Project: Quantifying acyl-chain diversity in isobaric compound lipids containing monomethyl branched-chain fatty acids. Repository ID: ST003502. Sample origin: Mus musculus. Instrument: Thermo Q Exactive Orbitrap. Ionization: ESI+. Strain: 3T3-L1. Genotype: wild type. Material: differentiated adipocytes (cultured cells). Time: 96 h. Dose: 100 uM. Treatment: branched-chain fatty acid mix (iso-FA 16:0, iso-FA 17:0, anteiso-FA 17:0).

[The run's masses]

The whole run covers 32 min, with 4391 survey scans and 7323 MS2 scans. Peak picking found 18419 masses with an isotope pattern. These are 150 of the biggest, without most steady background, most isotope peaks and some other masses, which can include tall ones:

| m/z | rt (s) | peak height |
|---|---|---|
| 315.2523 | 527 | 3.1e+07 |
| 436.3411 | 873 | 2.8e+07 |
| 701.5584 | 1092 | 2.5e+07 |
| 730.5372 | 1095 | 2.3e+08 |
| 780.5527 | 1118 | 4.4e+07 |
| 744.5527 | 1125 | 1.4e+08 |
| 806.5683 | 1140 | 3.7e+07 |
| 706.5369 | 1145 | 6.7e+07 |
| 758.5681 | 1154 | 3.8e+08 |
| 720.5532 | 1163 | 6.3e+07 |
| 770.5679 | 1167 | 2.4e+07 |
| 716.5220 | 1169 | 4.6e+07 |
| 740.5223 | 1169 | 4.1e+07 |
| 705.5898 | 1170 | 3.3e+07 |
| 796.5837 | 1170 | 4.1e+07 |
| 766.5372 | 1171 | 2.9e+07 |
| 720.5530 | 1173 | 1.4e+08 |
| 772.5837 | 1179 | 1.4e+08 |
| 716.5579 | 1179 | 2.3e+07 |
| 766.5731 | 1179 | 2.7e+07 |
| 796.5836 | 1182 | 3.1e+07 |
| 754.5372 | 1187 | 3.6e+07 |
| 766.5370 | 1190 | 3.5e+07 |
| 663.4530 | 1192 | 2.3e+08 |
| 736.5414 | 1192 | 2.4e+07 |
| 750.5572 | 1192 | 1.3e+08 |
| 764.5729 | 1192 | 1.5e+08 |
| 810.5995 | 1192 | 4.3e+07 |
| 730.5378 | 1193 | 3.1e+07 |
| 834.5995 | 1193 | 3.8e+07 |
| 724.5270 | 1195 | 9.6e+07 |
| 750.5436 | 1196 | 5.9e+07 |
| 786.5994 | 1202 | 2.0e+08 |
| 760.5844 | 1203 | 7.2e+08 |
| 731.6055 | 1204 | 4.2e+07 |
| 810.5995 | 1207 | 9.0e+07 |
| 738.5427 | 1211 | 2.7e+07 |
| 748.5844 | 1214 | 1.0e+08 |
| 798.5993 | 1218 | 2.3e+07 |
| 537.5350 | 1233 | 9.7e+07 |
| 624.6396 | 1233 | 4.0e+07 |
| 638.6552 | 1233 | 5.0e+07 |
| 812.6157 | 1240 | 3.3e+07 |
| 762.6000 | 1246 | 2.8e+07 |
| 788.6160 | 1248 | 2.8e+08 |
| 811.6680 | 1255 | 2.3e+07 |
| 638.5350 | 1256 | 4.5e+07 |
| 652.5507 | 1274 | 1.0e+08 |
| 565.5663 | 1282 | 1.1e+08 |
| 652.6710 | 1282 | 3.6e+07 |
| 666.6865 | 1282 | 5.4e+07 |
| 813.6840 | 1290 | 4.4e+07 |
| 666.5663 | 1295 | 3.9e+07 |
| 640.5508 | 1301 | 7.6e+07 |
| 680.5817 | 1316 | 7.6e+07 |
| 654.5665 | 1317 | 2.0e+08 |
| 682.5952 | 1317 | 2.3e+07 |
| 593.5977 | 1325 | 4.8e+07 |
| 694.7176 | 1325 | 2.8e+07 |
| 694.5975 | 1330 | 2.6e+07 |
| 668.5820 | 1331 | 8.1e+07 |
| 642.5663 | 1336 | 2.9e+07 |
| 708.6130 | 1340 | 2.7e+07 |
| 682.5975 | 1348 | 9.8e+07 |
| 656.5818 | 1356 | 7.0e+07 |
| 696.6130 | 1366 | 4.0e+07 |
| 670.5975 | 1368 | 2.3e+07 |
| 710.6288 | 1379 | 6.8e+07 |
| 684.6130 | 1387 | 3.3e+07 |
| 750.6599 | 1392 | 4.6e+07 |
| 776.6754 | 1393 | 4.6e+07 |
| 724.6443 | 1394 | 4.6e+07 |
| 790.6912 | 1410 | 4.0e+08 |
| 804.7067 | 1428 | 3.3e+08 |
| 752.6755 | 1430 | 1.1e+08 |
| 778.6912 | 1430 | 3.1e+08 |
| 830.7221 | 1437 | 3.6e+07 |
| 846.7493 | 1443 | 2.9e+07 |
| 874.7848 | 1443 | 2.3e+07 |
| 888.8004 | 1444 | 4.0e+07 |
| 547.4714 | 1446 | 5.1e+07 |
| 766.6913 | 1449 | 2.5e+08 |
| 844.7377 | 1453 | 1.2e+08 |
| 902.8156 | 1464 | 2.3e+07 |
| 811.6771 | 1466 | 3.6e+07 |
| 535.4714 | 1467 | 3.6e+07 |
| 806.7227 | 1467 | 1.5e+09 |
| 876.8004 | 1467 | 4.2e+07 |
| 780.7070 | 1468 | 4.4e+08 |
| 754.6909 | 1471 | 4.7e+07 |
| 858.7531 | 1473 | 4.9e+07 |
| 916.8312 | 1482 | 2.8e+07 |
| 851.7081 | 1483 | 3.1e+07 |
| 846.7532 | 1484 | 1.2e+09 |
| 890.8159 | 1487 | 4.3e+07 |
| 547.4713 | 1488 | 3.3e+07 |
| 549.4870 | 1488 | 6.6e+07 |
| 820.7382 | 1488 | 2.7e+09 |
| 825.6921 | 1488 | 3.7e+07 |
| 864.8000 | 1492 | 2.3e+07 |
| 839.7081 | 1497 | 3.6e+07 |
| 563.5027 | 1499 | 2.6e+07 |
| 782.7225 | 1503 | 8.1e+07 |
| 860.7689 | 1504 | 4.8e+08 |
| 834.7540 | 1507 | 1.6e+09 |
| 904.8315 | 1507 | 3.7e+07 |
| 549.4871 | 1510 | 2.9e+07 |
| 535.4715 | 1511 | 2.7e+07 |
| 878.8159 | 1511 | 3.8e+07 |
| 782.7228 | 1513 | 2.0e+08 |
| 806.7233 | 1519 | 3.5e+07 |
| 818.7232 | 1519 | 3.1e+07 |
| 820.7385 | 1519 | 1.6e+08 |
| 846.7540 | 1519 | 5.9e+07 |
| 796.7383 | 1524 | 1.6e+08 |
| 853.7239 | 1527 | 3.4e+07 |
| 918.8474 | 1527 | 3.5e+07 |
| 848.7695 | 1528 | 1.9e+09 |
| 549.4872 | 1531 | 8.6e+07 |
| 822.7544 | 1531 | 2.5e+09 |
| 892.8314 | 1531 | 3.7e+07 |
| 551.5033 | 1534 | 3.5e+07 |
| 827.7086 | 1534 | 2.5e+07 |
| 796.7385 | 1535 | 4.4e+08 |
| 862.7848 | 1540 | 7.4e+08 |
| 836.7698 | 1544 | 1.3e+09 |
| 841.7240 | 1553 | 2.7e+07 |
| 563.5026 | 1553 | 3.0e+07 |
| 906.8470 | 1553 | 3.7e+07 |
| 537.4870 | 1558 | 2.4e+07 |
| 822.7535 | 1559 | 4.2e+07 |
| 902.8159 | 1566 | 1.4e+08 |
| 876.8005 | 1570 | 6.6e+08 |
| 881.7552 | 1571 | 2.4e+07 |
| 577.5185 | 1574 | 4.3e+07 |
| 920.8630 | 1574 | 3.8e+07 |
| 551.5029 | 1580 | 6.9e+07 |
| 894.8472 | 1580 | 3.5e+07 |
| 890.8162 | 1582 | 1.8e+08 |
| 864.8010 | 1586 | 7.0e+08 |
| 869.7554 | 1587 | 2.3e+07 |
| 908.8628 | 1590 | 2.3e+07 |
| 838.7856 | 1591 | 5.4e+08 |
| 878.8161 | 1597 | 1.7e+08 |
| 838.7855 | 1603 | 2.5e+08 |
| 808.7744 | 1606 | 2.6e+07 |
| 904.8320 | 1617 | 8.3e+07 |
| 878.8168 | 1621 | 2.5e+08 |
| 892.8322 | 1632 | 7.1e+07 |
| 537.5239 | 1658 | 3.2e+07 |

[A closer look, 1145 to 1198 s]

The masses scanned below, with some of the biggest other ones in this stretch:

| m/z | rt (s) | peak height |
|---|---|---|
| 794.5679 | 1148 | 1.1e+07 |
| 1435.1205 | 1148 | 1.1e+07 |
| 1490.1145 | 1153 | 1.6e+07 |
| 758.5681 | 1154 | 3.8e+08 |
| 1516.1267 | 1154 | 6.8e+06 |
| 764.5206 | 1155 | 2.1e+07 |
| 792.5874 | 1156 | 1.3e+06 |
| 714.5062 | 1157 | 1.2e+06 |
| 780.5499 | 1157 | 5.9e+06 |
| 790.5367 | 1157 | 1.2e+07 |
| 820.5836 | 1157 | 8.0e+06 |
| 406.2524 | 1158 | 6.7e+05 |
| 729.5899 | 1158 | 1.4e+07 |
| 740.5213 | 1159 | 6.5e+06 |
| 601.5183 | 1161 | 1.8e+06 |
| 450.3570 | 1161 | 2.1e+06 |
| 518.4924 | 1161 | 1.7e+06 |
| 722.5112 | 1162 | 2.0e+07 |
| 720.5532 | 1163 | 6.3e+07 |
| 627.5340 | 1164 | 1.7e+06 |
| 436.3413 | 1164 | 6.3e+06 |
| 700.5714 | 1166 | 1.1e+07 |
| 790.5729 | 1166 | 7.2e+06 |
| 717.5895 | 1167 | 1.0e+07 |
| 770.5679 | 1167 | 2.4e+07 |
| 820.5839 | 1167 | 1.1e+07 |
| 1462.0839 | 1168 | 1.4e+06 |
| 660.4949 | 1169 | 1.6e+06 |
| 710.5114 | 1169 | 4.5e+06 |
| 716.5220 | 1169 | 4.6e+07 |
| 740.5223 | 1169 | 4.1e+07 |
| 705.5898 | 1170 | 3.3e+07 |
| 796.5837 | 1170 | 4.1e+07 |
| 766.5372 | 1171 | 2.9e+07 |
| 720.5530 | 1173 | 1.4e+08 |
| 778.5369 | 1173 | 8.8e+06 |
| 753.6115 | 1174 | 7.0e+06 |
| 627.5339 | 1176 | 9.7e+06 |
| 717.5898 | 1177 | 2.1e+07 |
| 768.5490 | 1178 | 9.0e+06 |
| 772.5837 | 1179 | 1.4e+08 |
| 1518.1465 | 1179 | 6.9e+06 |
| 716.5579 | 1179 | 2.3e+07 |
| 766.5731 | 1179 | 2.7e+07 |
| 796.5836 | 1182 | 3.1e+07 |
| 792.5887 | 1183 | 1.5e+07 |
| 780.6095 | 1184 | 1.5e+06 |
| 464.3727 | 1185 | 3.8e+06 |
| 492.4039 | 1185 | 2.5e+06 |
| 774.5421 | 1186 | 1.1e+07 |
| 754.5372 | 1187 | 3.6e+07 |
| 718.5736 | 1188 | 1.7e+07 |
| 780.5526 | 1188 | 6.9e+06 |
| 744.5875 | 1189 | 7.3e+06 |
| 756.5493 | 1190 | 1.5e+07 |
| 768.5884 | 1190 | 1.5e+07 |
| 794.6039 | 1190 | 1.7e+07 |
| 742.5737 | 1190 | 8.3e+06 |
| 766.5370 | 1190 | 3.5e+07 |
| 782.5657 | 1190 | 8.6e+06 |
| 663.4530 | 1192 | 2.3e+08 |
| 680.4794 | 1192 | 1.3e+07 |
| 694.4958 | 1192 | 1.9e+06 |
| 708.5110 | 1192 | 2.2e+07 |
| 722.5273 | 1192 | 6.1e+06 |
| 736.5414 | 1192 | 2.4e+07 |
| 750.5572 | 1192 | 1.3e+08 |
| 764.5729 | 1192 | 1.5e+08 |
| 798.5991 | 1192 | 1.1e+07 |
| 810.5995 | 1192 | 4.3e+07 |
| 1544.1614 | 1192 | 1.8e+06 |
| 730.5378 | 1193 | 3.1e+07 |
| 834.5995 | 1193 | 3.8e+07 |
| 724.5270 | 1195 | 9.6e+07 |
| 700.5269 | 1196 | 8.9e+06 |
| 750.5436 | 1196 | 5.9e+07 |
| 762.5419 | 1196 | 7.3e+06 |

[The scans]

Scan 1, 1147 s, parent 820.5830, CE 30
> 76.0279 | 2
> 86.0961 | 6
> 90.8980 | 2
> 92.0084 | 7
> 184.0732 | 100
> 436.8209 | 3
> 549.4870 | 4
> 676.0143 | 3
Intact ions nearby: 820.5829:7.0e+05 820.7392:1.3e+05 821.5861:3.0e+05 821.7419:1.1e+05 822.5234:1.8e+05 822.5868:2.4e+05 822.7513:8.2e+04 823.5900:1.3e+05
Best ion formula, uncertain: C47H83NO8P+. Estimated probability 0.72.
Peak formulas, by exact mass:
  86.0961 C5H12N+
  184.0732 C5H15NO4P+
  549.4870 C35H65O4+

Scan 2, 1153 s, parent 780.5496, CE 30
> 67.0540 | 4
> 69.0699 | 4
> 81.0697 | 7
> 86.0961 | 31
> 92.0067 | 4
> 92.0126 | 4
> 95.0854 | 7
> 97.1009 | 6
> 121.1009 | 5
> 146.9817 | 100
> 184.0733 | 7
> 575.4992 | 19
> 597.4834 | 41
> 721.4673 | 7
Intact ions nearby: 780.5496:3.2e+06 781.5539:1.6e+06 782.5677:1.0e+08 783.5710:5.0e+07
Likely formula C42H80NO8P ([M+Na]+, ion C42H80NNaO8P+). Estimated probability 0.82. Likely class: Glycerophospholipids.
Peak formulas, by exact mass:
  69.0699 C5H9+
  81.0697 C6H9+
  86.0961 C5H12N+
  95.0854 C7H11+
  97.1009 C7H13+
  121.1009 C9H13+
  146.9817 C2H5NaO4P+
  575.4992 C35H68NaO4+

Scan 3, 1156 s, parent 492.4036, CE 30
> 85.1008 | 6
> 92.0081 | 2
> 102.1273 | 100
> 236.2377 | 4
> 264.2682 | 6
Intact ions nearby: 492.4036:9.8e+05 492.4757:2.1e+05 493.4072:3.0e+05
Best ion formula, uncertain: C30H54NO4+. Estimated probability 0.81.
Peak formulas, by exact mass:
  85.1008 C6H13+
  264.2682 C18H34N+

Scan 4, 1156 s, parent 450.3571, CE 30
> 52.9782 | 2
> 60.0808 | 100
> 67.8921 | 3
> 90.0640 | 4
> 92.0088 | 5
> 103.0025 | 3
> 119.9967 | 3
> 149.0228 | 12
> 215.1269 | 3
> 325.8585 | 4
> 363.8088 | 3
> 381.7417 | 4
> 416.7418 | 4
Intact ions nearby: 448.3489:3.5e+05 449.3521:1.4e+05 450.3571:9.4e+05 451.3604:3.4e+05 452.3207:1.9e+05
Best ion formula, uncertain: C27H48NO4+. This scan alone may not settle the call. Estimated probability 0.87.
Peak formulas, by exact mass:
  60.0808 C3H10N+
  149.0228 C8H5O3+

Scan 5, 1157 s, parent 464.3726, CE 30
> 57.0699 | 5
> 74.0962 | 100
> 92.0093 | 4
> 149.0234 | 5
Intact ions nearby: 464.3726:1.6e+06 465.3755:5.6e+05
Best ion formula, uncertain: C28H50NO4+. Estimated probability 0.78.
Peak formulas, by exact mass:
  57.0699 C4H9+
  74.0962 C4H12N+
  149.0234 C8H5O3+

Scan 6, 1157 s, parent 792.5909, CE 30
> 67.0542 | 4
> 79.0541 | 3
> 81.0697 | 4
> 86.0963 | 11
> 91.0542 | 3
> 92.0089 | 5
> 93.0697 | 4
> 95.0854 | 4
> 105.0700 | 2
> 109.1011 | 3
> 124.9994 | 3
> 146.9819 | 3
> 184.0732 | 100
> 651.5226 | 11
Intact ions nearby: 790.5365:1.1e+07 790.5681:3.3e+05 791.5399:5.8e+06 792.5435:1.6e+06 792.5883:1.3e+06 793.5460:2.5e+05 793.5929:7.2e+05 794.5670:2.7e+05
Likely the lipid PC O-38:6 (C46H82NO7P, [M+H]+). Estimated probability 0.87. The spectrum may be mixed.
Peak formulas, by exact mass:
  67.0542 C5H7+
  81.0697 C6H9+
  86.0963 C5H12N+
  184.0732 C5H15NO4P+

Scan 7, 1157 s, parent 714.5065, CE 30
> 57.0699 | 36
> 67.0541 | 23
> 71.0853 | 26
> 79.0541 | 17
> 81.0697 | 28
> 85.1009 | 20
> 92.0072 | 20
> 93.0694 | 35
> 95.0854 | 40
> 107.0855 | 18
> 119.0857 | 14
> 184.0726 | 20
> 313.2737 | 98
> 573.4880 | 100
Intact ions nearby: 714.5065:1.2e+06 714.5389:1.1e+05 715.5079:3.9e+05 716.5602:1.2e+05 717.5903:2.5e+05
The ion is C39H73NO8P+. Estimated probability 0.99.
Peak formulas, by exact mass:
  57.0699 C4H9+
  67.0541 C5H7+
  71.0853 C5H11+
  79.0541 C6H7+
  81.0697 C6H9+
  85.1009 C6H13+
  93.0694 C7H9+
  95.0854 C7H11+
  107.0855 C8H11+
  119.0857 C9H11+
  184.0726 C5H15NO4P+
  313.2737 C19H37O3+
  573.4880 C37H65O4+

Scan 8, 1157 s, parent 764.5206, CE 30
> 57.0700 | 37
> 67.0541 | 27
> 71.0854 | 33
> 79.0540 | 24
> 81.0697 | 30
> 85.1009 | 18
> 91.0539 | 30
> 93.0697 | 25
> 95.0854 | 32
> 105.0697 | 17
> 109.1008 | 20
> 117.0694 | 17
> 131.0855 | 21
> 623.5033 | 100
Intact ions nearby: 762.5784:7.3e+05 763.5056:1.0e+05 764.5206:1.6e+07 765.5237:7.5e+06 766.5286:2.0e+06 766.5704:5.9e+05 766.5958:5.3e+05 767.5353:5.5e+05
The ion is C43H75NO8P+. Estimated probability 1.00. Likely class: Glycerophospholipids.
Peak formulas, by exact mass:
  57.0700 C4H9+
  67.0541 C5H7+
  71.0854 C5H11+
  79.0540 C6H7+
  81.0697 C6H9+
  85.1009 C6H13+
  91.0539 C7H7+
  93.0697 C7H9+
  95.0854 C7H11+
  105.0697 C8H9+
  109.1008 C8H13+
  117.0694 C9H9+
  131.0855 C10H11+
  623.5033 C41H67O4+

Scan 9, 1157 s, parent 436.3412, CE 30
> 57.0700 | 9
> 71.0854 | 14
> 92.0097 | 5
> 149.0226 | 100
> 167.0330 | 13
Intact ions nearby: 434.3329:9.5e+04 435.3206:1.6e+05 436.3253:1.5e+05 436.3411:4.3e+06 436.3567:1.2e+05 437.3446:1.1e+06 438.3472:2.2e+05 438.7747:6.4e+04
Likely formula C26H42O4 ([M+NH4]+, ion C26H46NO4+). Estimated probability 0.93. Likely class: Benzene and substituted derivatives.
Possible structures for C26H42O4 [M+NH4]+ (probability):
  Dinonyl phthalate, CCCCCCCCCOC(=O)c1ccccc1C(=O)OCCCCCCCCC, p=0.11
  Octyl decyl phthalate, CCCCCCCCCCOC(=O)c1ccccc1C(=O)OCCCCCCCC, p=0.05
  1-O-heptyl 2-O-undecyl benzene-1,2-dicarboxylate, CCCCCCCCCCCOC(=O)c1ccccc1C(=O)OCCCCCCC, p=0.04
  bis(2-ethylheptyl) benzene-1,2-dicarboxylate, CCCCCC(CC)COC(=O)c1ccccc1C(=O)OCC(CC)CCCCC, p=0.03
  none of these, p=0.77
Peak formulas, by exact mass:
  57.0700 C4H9+
  71.0854 C5H11+
  149.0226 C8H5O3+
  167.0330 C8H7O4+

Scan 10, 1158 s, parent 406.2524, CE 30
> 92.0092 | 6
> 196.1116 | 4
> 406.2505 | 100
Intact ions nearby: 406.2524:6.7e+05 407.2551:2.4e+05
Best ion formula, uncertain: C30H32N+. This scan alone may not settle the call.

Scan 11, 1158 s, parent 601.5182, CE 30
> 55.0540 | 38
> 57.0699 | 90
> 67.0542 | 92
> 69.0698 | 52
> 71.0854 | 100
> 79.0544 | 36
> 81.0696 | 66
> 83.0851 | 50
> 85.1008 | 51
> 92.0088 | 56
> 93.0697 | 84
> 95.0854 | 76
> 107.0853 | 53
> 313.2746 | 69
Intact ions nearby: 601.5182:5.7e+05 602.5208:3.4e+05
Likely formula C39H70O5 ([M+H-H2O]+, ion C39H69O4+). This scan alone may not settle the call. Estimated probability 0.73.
Peak formulas, by exact mass:
  55.0540 C4H7+
  57.0699 C4H9+
  67.0542 C5H7+
  69.0698 C5H9+
  71.0854 C5H11+
  79.0544 C6H7+
  81.0696 C6H9+
  83.0851 C6H11+
  85.1008 C6H13+
  93.0697 C7H9+
  95.0854 C7H11+
  107.0853 C8H11+

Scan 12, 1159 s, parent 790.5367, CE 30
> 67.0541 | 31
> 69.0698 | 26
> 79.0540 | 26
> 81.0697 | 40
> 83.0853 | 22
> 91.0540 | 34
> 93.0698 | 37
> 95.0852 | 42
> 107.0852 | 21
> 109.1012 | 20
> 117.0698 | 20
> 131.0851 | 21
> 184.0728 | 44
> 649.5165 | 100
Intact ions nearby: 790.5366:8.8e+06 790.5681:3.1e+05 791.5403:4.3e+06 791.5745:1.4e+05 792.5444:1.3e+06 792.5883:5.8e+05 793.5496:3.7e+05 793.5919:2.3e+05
The ion is C45H77NO8P+. Estimated probability 1.00. Likely class: Glycerophospholipids.
Peak formulas, by exact mass:
  67.0541 C5H7+
  69.0698 C5H9+
  79.0540 C6H7+
  81.0697 C6H9+
  83.0853 C6H11+
  91.0540 C7H7+
  93.0698 C7H9+
  95.0852 C7H11+
  107.0852 C8H11+
  109.1012 C8H13+
  117.0698 C9H9+
  131.0851 C10H11+
  184.0728 C5H15NO4P+
  649.5165 C43H69O4+

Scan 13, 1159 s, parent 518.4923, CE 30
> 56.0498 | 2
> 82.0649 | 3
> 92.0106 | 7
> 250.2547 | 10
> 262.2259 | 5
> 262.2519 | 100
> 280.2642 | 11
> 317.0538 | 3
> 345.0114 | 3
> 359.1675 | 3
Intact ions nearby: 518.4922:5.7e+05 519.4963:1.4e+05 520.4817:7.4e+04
Likely formula C34H65NO3 ([M+H-H2O]+, ion C34H64NO2+). This scan alone may not settle the call. Estimated probability 0.93.
Peak formulas, by exact mass:
  262.2519 C18H32N+

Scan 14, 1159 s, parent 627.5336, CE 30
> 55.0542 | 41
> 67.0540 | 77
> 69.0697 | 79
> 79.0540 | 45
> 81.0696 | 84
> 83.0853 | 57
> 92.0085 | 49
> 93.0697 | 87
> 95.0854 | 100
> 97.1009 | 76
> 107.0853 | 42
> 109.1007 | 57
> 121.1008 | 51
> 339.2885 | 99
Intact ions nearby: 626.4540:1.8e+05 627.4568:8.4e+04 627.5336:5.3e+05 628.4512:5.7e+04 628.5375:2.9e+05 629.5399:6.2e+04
Best ion formula, uncertain: C41H71O4+.
Peak formulas, by exact mass:
  55.0542 C4H7+
  67.0540 C5H7+
  69.0697 C5H9+
  79.0540 C6H7+
  81.0696 C6H9+
  83.0853 C6H11+
  93.0697 C7H9+
  95.0854 C7H11+
  97.1009 C7H13+
  107.0853 C8H11+
  109.1007 C8H13+
  121.1008 C9H13+
  339.2885 C21H39O3+

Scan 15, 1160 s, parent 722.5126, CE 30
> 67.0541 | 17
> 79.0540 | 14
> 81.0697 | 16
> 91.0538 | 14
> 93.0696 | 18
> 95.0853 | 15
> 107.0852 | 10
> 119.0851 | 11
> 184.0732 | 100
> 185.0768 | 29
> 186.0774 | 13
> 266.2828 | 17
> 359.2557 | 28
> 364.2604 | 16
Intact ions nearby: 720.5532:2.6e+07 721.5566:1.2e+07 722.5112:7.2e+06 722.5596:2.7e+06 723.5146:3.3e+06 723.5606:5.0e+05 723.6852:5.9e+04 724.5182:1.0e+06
The ion is C41H73NO7P+. Estimated probability 1.00. Likely class: Glycerophospholipids.
Peak formulas, by exact mass:
  67.0541 C5H7+
  79.0540 C6H7+
  81.0697 C6H9+
  91.0538 C7H7+
  93.0696 C7H9+
  95.0853 C7H11+
  107.0852 C8H11+
  119.0851 C9H11+
  184.0732 C5H15NO4P+
  266.2828 C18H36N+
  364.2604 C18H39NO4P+

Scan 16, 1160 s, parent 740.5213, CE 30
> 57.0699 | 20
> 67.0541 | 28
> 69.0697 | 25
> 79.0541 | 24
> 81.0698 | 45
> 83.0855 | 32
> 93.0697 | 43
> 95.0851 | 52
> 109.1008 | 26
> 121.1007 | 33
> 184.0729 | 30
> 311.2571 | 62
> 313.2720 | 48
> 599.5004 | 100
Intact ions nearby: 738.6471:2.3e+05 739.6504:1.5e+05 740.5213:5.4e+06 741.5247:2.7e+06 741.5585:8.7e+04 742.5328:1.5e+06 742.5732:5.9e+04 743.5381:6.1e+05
The ion is C41H75NO8P+. Estimated probability 0.99. Likely class: Glycerophospholipids.
Peak formulas, by exact mass:
  57.0699 C4H9+
  67.0541 C5H7+
  69.0697 C5H9+
  79.0541 C6H7+
  81.0698 C6H9+
  83.0855 C6H11+
  93.0697 C7H9+
  95.0851 C7H11+
  109.1008 C8H13+
  121.1007 C9H13+
  184.0729 C5H15NO4P+
  311.2571 C19H35O3+
  313.2720 C19H37O3+
  599.5004 C39H67O4+

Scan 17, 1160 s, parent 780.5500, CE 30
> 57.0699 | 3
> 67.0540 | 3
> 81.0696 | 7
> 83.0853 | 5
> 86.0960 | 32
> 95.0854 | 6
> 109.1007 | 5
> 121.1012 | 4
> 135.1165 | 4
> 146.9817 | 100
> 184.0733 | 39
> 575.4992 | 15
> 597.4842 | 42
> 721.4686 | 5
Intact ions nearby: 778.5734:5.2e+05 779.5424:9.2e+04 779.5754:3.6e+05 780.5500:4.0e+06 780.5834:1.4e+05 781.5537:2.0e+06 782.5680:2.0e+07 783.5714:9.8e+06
Likely formula C42H80NO8P ([M+Na]+, ion C42H80NNaO8P+). Estimated probability 0.97.
Peak formulas, by exact mass:
  81.0696 C6H9+
  83.0853 C6H11+
  86.0960 C5H12N+
  95.0854 C7H11+
  109.1007 C8H13+
  121.1012 C9H13+
  146.9817 C2H5NaO4P+
  575.4992 C35H68NaO4+

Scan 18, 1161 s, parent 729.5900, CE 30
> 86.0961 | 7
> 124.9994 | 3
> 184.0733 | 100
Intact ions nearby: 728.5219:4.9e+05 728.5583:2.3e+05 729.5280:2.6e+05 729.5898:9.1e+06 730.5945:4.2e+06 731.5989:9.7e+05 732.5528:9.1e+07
Level 3: SM 36:2;O2 | C41H81N2O6P | [M+H]+. Sum composition; the individual chains are not resolved.
Peak formulas, by exact mass:
  86.0961 C5H12N+
  184.0733 C5H15NO4P+

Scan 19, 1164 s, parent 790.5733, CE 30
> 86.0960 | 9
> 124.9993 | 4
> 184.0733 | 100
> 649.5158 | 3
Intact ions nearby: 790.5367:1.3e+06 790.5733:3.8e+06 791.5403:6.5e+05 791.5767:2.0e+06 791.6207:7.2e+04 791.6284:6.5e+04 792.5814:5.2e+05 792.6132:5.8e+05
Level 3: PC O-38:7 | C46H80NO7P | [M+H]+.
Peak formulas, by exact mass:
  86.0960 C5H12N+
  184.0733 C5H15NO4P+

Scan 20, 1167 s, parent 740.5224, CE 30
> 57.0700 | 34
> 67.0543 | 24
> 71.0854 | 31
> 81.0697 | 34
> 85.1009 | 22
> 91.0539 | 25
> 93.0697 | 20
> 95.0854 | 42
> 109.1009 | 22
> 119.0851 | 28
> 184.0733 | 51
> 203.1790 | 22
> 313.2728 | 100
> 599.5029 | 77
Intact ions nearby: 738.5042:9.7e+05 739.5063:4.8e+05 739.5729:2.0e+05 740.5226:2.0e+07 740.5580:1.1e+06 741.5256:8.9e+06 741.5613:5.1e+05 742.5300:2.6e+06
The ion is C41H75NO8P+. Estimated probability 1.00. Likely class: Glycerophospholipids.
Peak formulas, by exact mass:
  57.0700 C4H9+
  67.0543 C5H7+
  71.0854 C5H11+
  81.0697 C6H9+
  85.1009 C6H13+
  91.0539 C7H7+
  93.0697 C7H9+
  95.0854 C7H11+
  109.1009 C8H13+
  119.0851 C9H11+
  184.0733 C5H15NO4P+
  203.1790 C15H23+
  313.2728 C19H37O3+
  599.5029 C39H67O4+

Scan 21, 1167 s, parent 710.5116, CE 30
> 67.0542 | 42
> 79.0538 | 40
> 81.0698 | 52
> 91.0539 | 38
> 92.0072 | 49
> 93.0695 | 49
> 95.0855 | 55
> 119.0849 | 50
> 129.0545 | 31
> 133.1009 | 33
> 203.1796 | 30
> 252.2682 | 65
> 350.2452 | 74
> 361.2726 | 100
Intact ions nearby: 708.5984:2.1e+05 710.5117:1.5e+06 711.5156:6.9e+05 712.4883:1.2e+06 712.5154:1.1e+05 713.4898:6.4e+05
The ion is C40H73NO7P+. Estimated probability 0.99. Likely class: Glycerophospholipids.
Peak formulas, by exact mass:
  67.0542 C5H7+
  79.0538 C6H7+
  81.0698 C6H9+
  91.0539 C7H7+
  93.0695 C7H9+
  95.0855 C7H11+
  119.0849 C9H11+
  129.0545 C6H9O3+
  133.1009 C10H13+
  203.1796 C15H23+
  252.2682 C17H34N+
  350.2452 C17H37NO4P+
  361.2726 C23H37O3+

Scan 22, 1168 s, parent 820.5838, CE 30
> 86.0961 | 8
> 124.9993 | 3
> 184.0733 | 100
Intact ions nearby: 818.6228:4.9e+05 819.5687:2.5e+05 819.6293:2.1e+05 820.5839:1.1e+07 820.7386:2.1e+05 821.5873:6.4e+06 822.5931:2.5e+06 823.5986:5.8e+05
Likely formula C47H82NO8P ([M+H]+, ion C47H83NO8P+). Estimated probability 0.98. Likely class: Glycerophospholipids.
Peak formulas, by exact mass:
  86.0961 C5H12N+
  184.0733 C5H15NO4P+

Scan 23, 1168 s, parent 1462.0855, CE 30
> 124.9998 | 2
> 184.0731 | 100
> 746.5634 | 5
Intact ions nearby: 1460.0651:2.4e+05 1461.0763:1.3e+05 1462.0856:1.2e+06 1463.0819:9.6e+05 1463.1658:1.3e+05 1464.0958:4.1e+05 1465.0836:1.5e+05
A weak lead: PC 31:0, C39H78NO8P, [2M+Na]+. This ion alone may not settle the call. Estimated probability 0.63.

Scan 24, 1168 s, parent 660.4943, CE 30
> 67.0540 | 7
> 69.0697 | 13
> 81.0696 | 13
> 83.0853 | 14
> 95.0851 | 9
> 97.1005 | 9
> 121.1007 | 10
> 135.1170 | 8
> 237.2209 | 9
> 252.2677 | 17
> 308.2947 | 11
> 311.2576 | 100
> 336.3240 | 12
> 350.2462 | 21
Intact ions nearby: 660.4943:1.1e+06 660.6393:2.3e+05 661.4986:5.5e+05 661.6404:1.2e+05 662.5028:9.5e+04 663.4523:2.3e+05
The ion is C36H71NO7P+. Estimated probability 1.00.
Peak formulas, by exact mass:
  67.0540 C5H7+
  69.0697 C5H9+
  81.0696 C6H9+
  83.0853 C6H11+
  95.0851 C7H11+
  97.1005 C7H13+
  121.1007 C9H13+
  135.1170 C10H15+
  237.2209 C16H29O+
  252.2677 C17H34N+
  308.2947 C20H38NO+
  311.2576 C19H35O3+
  336.3240 C22H42NO+
  350.2462 C24H32NO+

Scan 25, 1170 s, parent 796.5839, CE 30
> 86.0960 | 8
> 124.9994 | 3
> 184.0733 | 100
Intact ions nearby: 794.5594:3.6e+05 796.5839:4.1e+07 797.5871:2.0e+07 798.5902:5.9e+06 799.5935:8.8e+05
Best ion formula, uncertain: C45H83NO8P+.
Peak formulas, by exact mass:
  86.0960 C5H12N+
  184.0733 C5H15NO4P+

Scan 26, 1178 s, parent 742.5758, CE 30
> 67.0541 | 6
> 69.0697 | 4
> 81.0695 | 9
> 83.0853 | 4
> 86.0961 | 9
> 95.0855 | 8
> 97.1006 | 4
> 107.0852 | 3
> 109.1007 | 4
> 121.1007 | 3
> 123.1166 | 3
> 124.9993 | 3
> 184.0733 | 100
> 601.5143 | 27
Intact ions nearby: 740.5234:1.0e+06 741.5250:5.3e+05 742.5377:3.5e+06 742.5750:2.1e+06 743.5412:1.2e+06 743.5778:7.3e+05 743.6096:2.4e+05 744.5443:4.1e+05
Likely formula C42H80NO7P ([M+H]+, ion C42H81NO7P+). Estimated probability 0.84. Likely class: Glycerophospholipids. The spectrum may be mixed.
Peak formulas, by exact mass:
  67.0541 C5H7+
  69.0697 C5H9+
  81.0695 C6H9+
  83.0853 C6H11+
  86.0961 C5H12N+
  95.0855 C7H11+
  109.1007 C8H13+
  184.0733 C5H15NO4P+

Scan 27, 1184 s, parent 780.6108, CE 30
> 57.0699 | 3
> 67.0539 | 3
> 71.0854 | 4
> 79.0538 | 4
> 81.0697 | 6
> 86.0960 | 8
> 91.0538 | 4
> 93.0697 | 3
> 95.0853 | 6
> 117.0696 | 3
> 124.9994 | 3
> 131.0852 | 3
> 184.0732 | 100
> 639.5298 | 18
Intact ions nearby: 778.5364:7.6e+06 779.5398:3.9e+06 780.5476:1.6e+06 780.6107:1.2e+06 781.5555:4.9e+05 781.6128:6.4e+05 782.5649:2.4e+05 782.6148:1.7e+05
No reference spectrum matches. No confident formula. Small ions: 95.0853 C7H11+, 86.0960 C5H12N+, 81.0697 C6H9+. The spectrum may be mixed.

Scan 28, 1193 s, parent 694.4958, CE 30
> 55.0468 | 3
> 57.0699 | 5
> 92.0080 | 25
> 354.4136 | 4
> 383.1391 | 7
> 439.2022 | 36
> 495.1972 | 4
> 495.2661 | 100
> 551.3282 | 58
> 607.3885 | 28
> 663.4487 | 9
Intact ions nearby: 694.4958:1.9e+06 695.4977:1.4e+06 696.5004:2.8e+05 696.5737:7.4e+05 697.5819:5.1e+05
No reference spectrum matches. Formula candidates: C43H69NO4P+ 0.20. Small ions: 57.0699 C4H9+.

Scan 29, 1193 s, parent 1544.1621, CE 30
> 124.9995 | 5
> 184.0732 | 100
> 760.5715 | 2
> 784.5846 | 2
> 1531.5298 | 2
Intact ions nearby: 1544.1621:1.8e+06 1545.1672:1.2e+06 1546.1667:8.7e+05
Best ion formula, uncertain: C86H165N2O16P2+.
Peak formulas, by exact mass:
  124.9995 C2H6O4P+
  184.0732 C5H15NO4P+

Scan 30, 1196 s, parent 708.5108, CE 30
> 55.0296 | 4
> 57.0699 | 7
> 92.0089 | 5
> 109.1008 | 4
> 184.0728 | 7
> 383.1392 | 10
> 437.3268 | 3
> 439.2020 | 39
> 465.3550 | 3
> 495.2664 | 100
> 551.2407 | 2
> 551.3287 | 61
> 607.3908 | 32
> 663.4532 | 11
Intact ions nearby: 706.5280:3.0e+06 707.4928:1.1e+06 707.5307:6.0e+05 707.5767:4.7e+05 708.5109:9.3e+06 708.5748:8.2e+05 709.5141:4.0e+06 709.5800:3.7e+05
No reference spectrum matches. No confident formula. Precursor loses C2H7N to 663.4532. Small ions: 57.0699 C4H9+.

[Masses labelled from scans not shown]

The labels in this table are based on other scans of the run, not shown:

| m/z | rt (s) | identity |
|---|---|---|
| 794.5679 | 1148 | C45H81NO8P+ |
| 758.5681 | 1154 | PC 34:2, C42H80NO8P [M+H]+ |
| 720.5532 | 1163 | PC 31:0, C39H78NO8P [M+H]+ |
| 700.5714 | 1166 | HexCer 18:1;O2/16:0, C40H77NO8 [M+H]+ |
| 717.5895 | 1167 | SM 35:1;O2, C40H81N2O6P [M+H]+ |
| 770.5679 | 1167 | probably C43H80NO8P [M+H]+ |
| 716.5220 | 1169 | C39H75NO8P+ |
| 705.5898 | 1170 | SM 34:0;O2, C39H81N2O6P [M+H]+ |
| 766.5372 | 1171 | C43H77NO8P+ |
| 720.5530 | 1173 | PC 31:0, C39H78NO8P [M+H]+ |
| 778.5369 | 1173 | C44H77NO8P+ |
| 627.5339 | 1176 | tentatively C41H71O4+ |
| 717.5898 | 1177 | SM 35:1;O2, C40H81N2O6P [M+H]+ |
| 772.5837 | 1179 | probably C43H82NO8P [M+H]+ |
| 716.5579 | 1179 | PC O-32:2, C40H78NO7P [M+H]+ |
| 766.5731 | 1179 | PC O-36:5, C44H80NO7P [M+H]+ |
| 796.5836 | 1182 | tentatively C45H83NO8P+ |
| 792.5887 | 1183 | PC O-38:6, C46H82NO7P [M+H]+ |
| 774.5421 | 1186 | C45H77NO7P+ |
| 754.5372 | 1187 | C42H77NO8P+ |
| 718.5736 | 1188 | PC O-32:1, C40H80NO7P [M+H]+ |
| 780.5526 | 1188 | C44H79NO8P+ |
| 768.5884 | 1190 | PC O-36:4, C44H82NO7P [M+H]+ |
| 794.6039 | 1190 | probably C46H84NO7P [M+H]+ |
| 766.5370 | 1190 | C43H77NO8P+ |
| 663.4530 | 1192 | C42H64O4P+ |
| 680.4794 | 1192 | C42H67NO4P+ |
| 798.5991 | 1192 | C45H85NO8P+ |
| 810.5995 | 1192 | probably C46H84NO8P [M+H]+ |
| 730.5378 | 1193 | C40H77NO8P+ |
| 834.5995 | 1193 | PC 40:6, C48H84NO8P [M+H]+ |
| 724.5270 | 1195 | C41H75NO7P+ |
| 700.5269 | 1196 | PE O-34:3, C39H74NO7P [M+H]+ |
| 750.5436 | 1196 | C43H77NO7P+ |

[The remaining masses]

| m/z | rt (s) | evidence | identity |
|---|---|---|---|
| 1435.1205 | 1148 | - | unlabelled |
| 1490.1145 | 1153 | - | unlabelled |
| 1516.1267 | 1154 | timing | probably [2M+H]+ of the molecule that gives 758.5681 (PC 34:2) |
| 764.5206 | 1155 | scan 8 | C43H75NO8P+ |
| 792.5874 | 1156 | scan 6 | likely PC O-38:6, C46H82NO7P [M+H]+ (the spectrum may be mixed) |
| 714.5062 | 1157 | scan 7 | C39H73NO8P+ |
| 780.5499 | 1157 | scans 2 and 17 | probably C42H80NO8P [M+Na]+ |
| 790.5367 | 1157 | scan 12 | C45H77NO8P+ |
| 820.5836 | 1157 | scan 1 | tentatively C47H83NO8P+ |
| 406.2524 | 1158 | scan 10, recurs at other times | tentatively C30H32N+ (perhaps background, or a peak's tail) |
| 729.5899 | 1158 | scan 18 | SM 36:2;O2, C41H81N2O6P [M+H]+ |
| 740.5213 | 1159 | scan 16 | C41H75NO8P+ |
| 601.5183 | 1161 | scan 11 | probably C39H70O5 [M+H-H2O]+ |
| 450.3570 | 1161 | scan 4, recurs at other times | tentatively C27H48NO4+ (perhaps background, or a peak's tail) |
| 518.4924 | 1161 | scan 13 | probably C34H65NO3 [M+H-H2O]+ |
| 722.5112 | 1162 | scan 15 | C41H73NO7P+ |
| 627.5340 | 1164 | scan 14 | tentatively C41H71O4+ |
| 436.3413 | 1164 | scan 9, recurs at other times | probably C26H42O4 [M+NH4]+ (perhaps background, or a peak's tail) |
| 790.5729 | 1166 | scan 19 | PC O-38:7, C46H80NO7P [M+H]+ |
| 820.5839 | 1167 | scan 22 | probably C47H82NO8P [M+H]+ |
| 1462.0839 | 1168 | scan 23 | tentatively PC 31:0, C39H78NO8P [2M+Na]+ |
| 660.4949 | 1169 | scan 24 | C36H71NO7P+ |
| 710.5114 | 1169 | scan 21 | C40H73NO7P+ |
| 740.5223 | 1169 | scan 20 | C41H75NO8P+ |
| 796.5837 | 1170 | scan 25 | tentatively C45H83NO8P+ |
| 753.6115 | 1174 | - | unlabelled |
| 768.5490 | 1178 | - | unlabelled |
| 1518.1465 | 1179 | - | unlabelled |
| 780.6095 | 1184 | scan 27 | unlabelled |
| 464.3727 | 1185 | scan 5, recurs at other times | tentatively C28H50NO4+ (perhaps background, or a peak's tail) |
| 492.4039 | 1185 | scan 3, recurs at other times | tentatively C30H54NO4+ (perhaps background, or a peak's tail) |
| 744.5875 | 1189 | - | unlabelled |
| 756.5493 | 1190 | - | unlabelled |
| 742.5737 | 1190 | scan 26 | probably C42H80NO7P [M+H]+ (the spectrum may be mixed) |
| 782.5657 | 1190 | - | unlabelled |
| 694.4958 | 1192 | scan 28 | unlabelled |
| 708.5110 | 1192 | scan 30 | unlabelled |
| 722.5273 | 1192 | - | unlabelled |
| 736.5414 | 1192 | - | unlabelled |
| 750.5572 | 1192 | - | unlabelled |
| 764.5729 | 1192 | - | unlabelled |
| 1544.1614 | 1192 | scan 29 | tentatively C86H165N2O16P2+ |
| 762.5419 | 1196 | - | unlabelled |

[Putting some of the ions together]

- At 1154 s, 2 masses probably come from one molecule, PC 34:2 (C42H80NO8P): 758.5681 [M+H]+ and 1516.1267 [2M+H]+.